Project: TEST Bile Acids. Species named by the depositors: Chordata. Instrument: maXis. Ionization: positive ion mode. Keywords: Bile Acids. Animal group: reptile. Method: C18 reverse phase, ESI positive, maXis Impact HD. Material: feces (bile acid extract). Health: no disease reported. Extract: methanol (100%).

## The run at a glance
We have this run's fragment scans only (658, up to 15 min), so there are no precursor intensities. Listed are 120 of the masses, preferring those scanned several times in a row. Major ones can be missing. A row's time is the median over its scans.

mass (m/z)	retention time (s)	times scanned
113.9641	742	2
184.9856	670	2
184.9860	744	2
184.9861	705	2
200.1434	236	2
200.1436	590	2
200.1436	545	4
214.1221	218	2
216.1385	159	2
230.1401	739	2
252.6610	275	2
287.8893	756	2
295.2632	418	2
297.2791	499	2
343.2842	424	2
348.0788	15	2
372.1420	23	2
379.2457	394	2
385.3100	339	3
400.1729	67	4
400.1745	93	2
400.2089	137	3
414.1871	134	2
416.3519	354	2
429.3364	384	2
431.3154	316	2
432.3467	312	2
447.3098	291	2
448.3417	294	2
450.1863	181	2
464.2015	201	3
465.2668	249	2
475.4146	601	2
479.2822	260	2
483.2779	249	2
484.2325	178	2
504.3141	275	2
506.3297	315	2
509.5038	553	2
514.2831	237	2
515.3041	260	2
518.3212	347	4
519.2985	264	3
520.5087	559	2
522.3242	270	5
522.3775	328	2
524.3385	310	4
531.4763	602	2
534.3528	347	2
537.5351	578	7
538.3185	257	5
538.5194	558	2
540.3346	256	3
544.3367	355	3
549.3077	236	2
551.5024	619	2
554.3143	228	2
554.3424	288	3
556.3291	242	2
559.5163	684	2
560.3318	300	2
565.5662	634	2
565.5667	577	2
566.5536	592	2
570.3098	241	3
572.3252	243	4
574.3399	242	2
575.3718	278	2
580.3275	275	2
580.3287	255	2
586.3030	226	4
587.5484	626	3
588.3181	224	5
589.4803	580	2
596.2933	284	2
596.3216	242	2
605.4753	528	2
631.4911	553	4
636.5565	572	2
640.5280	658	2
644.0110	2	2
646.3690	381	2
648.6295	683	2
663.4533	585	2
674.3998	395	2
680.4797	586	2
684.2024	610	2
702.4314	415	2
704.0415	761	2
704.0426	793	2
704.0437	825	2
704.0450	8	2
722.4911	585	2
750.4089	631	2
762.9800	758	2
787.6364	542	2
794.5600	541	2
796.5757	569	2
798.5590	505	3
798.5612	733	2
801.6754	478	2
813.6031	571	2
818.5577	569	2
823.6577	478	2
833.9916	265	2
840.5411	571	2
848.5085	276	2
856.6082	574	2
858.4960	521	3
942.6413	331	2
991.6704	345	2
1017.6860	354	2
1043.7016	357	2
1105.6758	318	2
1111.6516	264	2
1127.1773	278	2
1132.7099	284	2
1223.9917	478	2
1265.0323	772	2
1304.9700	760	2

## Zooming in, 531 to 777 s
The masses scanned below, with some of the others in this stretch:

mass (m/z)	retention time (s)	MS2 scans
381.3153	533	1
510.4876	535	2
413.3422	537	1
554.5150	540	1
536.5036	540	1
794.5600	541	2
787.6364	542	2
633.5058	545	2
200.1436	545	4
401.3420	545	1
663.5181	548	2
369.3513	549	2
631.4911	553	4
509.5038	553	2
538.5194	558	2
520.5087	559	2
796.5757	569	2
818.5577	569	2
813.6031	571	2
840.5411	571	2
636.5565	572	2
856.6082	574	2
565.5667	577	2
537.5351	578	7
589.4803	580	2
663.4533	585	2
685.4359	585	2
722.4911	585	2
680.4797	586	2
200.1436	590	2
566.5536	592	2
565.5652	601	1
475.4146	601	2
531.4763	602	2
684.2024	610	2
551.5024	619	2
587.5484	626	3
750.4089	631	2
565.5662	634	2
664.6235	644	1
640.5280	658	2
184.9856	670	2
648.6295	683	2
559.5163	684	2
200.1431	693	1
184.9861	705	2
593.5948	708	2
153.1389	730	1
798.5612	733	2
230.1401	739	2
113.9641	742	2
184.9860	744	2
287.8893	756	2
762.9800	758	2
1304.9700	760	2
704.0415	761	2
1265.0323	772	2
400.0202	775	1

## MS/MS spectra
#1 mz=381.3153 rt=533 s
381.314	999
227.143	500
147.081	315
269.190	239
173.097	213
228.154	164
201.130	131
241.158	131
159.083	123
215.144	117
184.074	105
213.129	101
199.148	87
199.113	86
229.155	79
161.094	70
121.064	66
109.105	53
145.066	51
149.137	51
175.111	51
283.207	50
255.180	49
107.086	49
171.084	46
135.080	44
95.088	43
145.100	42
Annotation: Tentative composition C27H41O+. The call may need more than this one scan. Confidence 0.52.
Fragment ions:
- 107.086 C8H11+
- 121.064 C8H9O+
- 135.080 C9H11O+
- 147.081 C10H11O+
- 173.097 C12H13O+
- 199.148 C15H19+
- 213.129 C15H17O+
- 215.144 C15H19O+
- 227.143 C16H19O+
- 241.158 C17H21O+
- 269.190 C19H25O+
- 381.314 C27H41O+ precursor

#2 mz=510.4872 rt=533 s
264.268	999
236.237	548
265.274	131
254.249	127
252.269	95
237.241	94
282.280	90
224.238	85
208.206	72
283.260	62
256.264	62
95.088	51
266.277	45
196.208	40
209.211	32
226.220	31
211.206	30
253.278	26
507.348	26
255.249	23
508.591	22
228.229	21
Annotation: Cer 32:1;O2, C32H63NO3, [M+H]+; ceramide by its class-specific fragments. Sum composition; the individual chains are not resolved.
Fragment ions:
- 208.206 C14H26N+
- 224.238 C15H30N+
- 236.237 C16H30N+
- 252.269 C17H34N+
- 254.249 C16H32NO+
- 256.264 C16H34NO+
- 264.268 C18H34N+
- 282.280 C18H36NO+

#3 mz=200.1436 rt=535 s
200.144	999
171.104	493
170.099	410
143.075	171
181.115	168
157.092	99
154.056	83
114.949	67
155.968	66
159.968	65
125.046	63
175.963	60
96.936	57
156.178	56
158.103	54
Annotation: Tentative composition C14H18N+. The call may need more than this one scan.

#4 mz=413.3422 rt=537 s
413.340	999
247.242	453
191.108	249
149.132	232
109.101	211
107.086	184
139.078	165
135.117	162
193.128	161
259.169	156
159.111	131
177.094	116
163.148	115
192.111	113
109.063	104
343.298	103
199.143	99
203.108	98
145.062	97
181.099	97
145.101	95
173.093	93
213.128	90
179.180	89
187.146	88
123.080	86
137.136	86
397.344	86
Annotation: Tentative composition C28H45O2+.

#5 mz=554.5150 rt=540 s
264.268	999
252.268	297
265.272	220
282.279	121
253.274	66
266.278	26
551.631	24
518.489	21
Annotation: Likely formula C34H67NO4 ([M+H]+, ion C34H68NO4+). Confidence 1.00.
Fragment ions:
- 252.268 C17H34N+
- 264.268 C18H34N+
- 282.279 C18H36NO+

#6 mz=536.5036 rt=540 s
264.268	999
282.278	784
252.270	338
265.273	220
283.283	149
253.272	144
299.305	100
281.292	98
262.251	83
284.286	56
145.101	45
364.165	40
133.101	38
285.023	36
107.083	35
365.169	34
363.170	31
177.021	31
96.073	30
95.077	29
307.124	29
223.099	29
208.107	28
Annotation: Comes out with scan 5, and together they fit one molecule, C34H67NO4, as [M+H]+ there and [M+H-H2O]+ here. Without that clue: The fragments point to ceramide: Cer 18:1;O2/16:1, C34H65NO3, [M+H]+. Double-bond positions are not determined.
Fragment ions:
- 145.101 C11H13+
- 264.268 C18H34N+
- 282.278 C18H36NO+

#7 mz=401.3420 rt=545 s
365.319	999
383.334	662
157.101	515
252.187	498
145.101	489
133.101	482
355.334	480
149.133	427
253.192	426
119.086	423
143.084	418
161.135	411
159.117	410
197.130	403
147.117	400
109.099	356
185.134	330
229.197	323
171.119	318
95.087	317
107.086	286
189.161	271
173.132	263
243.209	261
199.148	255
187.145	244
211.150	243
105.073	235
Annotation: The ion is C27H45O2+.

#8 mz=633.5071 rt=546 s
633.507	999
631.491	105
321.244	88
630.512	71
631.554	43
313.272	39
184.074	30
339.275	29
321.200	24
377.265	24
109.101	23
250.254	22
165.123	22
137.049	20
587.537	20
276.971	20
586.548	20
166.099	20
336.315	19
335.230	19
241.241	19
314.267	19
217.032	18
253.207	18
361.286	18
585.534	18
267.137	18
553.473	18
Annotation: Fragments with one fitting formula: 165.123 C6H17N2O3+, 109.101 C8H13+.

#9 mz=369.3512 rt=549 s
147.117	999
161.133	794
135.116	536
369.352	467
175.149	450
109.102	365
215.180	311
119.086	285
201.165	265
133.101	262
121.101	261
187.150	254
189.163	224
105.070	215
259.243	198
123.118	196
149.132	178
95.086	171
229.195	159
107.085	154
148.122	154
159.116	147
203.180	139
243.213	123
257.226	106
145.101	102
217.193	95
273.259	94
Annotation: Tentatively Cholesterol, CC(C)CCCC(C)C1CCC2C3CC=C4CC(O)CCC4(C)C3CCC12C (C27H46O, [M+H-H2O]+). Confidence 0.60. Likely class: Steroids and steroid derivatives.
Chance of each structure for C27H46O [M+H-H2O]+:
- Cholesterol, CC(C)CCCC(C)C1CCC2C3CC=C4CC(O)CCC4(C)C3CCC12C: 0.60
- none of these: 0.40
Fragment ions:
- 95.086 C7H11+
- 105.070 C8H9+
- 107.085 C8H11+
- 109.102 C8H13+
- 119.086 C9H11+
- 121.101 C9H13+
- 123.118 C9H15+
- 133.101 C10H13+
- 135.116 C10H15+
- 145.101 C11H13+
- 147.117 C11H15+
- 149.132 C11H17+
- 159.116 C12H15+
- 161.133 C12H17+
- 175.149 C13H19+
- 189.163 C14H21+
- 201.165 C15H21+
- 203.180 C15H23+
- 215.180 C16H23+
- 229.195 C17H25+
- 257.226 C19H29+
- 259.243 C19H31+
- 369.352 C27H45+ precursor

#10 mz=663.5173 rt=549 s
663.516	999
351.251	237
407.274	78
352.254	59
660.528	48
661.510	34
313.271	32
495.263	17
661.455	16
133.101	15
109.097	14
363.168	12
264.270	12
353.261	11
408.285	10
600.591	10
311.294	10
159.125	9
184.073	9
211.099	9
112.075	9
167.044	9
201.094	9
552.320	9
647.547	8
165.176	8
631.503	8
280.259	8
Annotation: Likely formula C38H72O7 ([M+Na]+, ion C38H72NaO7+).

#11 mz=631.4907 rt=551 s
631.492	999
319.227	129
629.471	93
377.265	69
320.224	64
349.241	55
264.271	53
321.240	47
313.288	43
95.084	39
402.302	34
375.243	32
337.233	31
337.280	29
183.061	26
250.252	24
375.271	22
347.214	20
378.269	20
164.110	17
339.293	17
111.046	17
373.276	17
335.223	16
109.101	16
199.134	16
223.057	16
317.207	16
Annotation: Tentative composition C37H68NaO6+. The call may need more than this one scan.

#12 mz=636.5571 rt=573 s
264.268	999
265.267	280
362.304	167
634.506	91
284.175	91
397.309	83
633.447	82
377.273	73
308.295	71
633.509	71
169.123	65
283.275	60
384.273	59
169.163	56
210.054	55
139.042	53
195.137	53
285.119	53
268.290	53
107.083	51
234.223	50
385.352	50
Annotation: Tentative composition C39H74NO5+. Confidence 0.56.
Fragment ions:
- 169.123 C10H17O2+
- 264.268 C18H34N+
- 308.295 C20H38NO+
- 362.304 C23H40NO2+

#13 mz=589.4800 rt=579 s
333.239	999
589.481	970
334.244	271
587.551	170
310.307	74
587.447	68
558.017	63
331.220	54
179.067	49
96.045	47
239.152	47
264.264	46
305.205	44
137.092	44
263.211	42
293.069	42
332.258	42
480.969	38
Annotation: Likely formula C35H66O5 ([M+Na]+, ion C35H66NaO5+). Confidence 0.79.
Fragment ions:
- 179.067 C8H12NaO3+
- 333.239 C19H34NaO3+
- 589.481 C35H66NaO5+ precursor

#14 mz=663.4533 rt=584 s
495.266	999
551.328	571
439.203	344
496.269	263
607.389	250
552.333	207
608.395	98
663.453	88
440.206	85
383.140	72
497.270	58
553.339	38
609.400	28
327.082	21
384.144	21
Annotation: Tris(2,4-di-tert-butylphenyl)phosphate, C42H63O4P, [M+H]+, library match (level 2). SMILES CC(C)(C)c1ccc(OP(=O)(Oc2ccc(C(C)(C)C)cc2C(C)(C)C)Oc2ccc(C(C)(C)C)cc2C(C)(C)C)c(C(C)(C)C)c1. Class: Organic phosphoric acids and derivatives.
Fragment ions:
- 383.140 C22H24O4P+
- 439.203 C26H32O4P+
- 495.266 C30H40O4P+
- 551.328 C34H48O4P+
- 607.389 C38H56O4P+ loss of C4H8
- 663.453 C42H64O4P+ precursor

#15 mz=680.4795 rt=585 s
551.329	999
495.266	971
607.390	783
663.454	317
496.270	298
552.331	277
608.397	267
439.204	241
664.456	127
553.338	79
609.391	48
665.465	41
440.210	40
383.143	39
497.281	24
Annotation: Appears at about the same time as scan 14, and together they fit one molecule, C42H63O4P, as [M+H]+ there and [M+NH4]+ here. Likely Tris(2,4-di-tert-butylphenyl)phosphate, CC(C)(C)c1ccc(OP(=O)(Oc2ccc(C(C)(C)C)cc2C(C)(C)C)Oc2ccc(C(C)(C)C)cc2C(C)(C)C)c(C(C)(C)C)c1 (C42H63O4P, [M+NH4]+). Confidence 0.80. Likely class: Organic phosphoric acids and derivatives.
Chance of each structure for C42H63O4P [M+NH4]+:
- Tris(2,4-di-tert-butylphenyl)phosphate, CC(C)(C)c1ccc(OP(=O)(Oc2ccc(C(C)(C)C)cc2C(C)(C)C)Oc2ccc(C(C)(C)C)cc2C(C)(C)C)c(C(C)(C)C)c1: 0.80
- none of these: 0.20
Fragment ions:
- 439.204 C26H32O4P+
- 495.266 C30H40O4P+
- 551.329 C34H48O4P+
- 607.390 C38H56O4P+ loss of C4H11N
- 608.397 C38H57O4P+•
- 663.454 C42H64O4P+ loss of NH3

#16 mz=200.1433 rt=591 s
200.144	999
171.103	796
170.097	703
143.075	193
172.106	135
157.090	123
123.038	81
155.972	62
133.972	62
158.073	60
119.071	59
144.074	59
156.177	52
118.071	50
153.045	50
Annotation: Tentative composition C14H18N+. The call may need more than this one scan.

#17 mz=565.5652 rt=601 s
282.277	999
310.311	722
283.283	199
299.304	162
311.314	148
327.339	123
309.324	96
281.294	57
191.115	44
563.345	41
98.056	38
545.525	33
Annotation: Tentative composition C36H73N2O2+. This scan alone may not settle the call.

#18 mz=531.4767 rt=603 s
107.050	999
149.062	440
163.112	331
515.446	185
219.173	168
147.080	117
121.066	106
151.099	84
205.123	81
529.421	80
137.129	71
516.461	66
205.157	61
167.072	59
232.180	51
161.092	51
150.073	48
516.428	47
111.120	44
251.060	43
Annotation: Fragments with one fitting formula: 163.112 C11H15O+, 161.092 C6H13N2O3+.

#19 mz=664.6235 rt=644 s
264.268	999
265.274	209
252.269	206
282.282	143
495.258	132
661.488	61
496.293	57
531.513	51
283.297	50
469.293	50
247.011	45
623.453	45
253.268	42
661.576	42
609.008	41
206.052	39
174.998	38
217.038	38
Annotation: Candidate ion formulas, none certain: C42H82NO4+, score 0.28.

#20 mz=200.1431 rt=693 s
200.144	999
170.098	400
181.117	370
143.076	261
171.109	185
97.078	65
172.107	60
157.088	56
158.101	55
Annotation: Tentative composition C14H18N+. The call may need more than this one scan. Much of the strong signal is not assigned to this ion.

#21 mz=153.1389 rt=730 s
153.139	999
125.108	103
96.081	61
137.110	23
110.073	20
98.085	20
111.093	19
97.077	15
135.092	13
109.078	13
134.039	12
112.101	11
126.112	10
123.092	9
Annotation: The ion is C9H17N2+. Confidence 0.96. Likely class: Azepanes. This scan alone may not settle the call.
Fragment ions:
- 96.081 C6H10N+ loss of C3H7N
- 111.093 C6H11N2+ loss of C3H6
- 123.092 C7H11N2+ loss of C2H6
- 125.108 C7H13N2+ loss of C2H4
- 153.139 C9H17N2+ precursor

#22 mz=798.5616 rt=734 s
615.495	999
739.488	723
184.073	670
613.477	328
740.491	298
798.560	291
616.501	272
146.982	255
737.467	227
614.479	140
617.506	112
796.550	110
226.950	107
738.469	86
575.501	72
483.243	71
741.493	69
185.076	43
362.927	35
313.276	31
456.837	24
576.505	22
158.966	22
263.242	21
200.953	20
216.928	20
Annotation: Lipid PC 34:1;O (C42H82NO9P, [M+Na]+); chains and positions are not fixed. Confidence 0.90.
Fragment ions:
- 146.982 C2H5NaO4P+
- 575.501 C35H68NaO4+
- 613.477 C39H66O3P+
- 615.495 C37H68NaO5+
- 739.488 C39H73NaO9P+ loss of C3H9N
- 798.560 C42H82NNaO9P+ precursor

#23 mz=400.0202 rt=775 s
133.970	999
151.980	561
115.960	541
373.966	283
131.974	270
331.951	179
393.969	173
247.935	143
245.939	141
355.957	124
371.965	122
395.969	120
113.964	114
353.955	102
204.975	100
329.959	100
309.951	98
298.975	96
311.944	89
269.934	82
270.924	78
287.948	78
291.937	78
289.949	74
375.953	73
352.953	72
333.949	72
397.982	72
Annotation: Reads as inorganic or metal-containing ion. Confidence 0.80.

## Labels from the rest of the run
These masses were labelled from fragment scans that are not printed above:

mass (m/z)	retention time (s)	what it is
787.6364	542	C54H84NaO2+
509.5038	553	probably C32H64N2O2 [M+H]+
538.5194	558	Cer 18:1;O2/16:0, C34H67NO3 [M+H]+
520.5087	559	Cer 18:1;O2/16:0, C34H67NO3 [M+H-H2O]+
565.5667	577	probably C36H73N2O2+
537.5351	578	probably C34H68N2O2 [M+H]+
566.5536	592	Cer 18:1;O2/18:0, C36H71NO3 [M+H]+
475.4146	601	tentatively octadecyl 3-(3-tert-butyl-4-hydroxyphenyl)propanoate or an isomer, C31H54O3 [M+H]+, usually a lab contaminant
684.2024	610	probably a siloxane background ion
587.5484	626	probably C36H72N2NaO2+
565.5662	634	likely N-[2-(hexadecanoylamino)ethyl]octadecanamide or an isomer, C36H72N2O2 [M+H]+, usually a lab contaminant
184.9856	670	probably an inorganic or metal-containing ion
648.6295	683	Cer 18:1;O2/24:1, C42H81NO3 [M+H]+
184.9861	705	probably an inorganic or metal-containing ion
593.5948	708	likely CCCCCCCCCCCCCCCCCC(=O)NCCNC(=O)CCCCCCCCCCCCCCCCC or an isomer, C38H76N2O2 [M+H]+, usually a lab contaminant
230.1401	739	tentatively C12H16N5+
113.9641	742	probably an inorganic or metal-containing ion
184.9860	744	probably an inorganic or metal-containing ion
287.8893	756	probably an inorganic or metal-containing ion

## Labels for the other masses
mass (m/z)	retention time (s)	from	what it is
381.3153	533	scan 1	tentatively C27H41O+
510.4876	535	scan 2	Cer 32:1;O2, C32H63NO3 [M+H]+
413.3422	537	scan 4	tentatively C28H45O2+
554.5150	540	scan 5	probably C34H67NO4 [M+H]+
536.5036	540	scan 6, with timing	Cer 18:1;O2/16:1, C34H65NO3 [M+H]+, though it may just be [M+H-H2O]+ of the molecule that gives 554.5150 (C34H67NO4)
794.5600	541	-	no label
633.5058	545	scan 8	no label
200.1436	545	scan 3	tentatively C14H18N+
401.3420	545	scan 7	probably C27H45O2+
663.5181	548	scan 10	probably C38H72O7 [M+Na]+
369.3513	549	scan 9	tentatively Cholesterol, C27H46O [M+H-H2O]+
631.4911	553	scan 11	tentatively C37H68NaO6+
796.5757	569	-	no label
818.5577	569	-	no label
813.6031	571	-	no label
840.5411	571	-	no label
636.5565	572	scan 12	tentatively C39H74NO5+
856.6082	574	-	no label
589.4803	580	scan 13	probably C35H66O5 [M+Na]+
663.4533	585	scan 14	putatively Tris(2,4-di-tert-butylphenyl)phosphate, C42H63O4P [M+H]+, usually a lab contaminant
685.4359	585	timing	probably [M+Na]+ of the molecule that gives 663.4533 (putatively Tris(2,4-di-tert-butylphenyl)phosphate), usually a lab contaminant
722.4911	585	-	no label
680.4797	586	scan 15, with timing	probably [M+NH4]+ of the molecule that gives 663.4533 (putatively Tris(2,4-di-tert-butylphenyl)phosphate), usually a lab contaminant
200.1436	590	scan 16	tentatively C14H18N+
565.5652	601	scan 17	tentatively C36H73N2O2+
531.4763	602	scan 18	no label
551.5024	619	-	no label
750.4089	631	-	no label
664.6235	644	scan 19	no label
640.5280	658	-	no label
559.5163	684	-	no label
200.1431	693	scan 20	tentatively C14H18N+ (the spectrum may be mixed)
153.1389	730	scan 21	probably C9H17N2+
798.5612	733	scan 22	PC 34:1;O, C42H82NO9P [M+Na]+
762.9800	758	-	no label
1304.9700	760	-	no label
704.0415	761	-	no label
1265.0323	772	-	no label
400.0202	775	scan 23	probably an inorganic or metal-containing ion

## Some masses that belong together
- At 585 s, 3 masses probably come from one molecule, putatively Tris(2,4-di-tert-butylphenyl)phosphate (C42H63O4P), usually a lab contaminant: 663.4533 [M+H]+, 685.4359 [M+Na]+ and 680.4797 [M+NH4]+.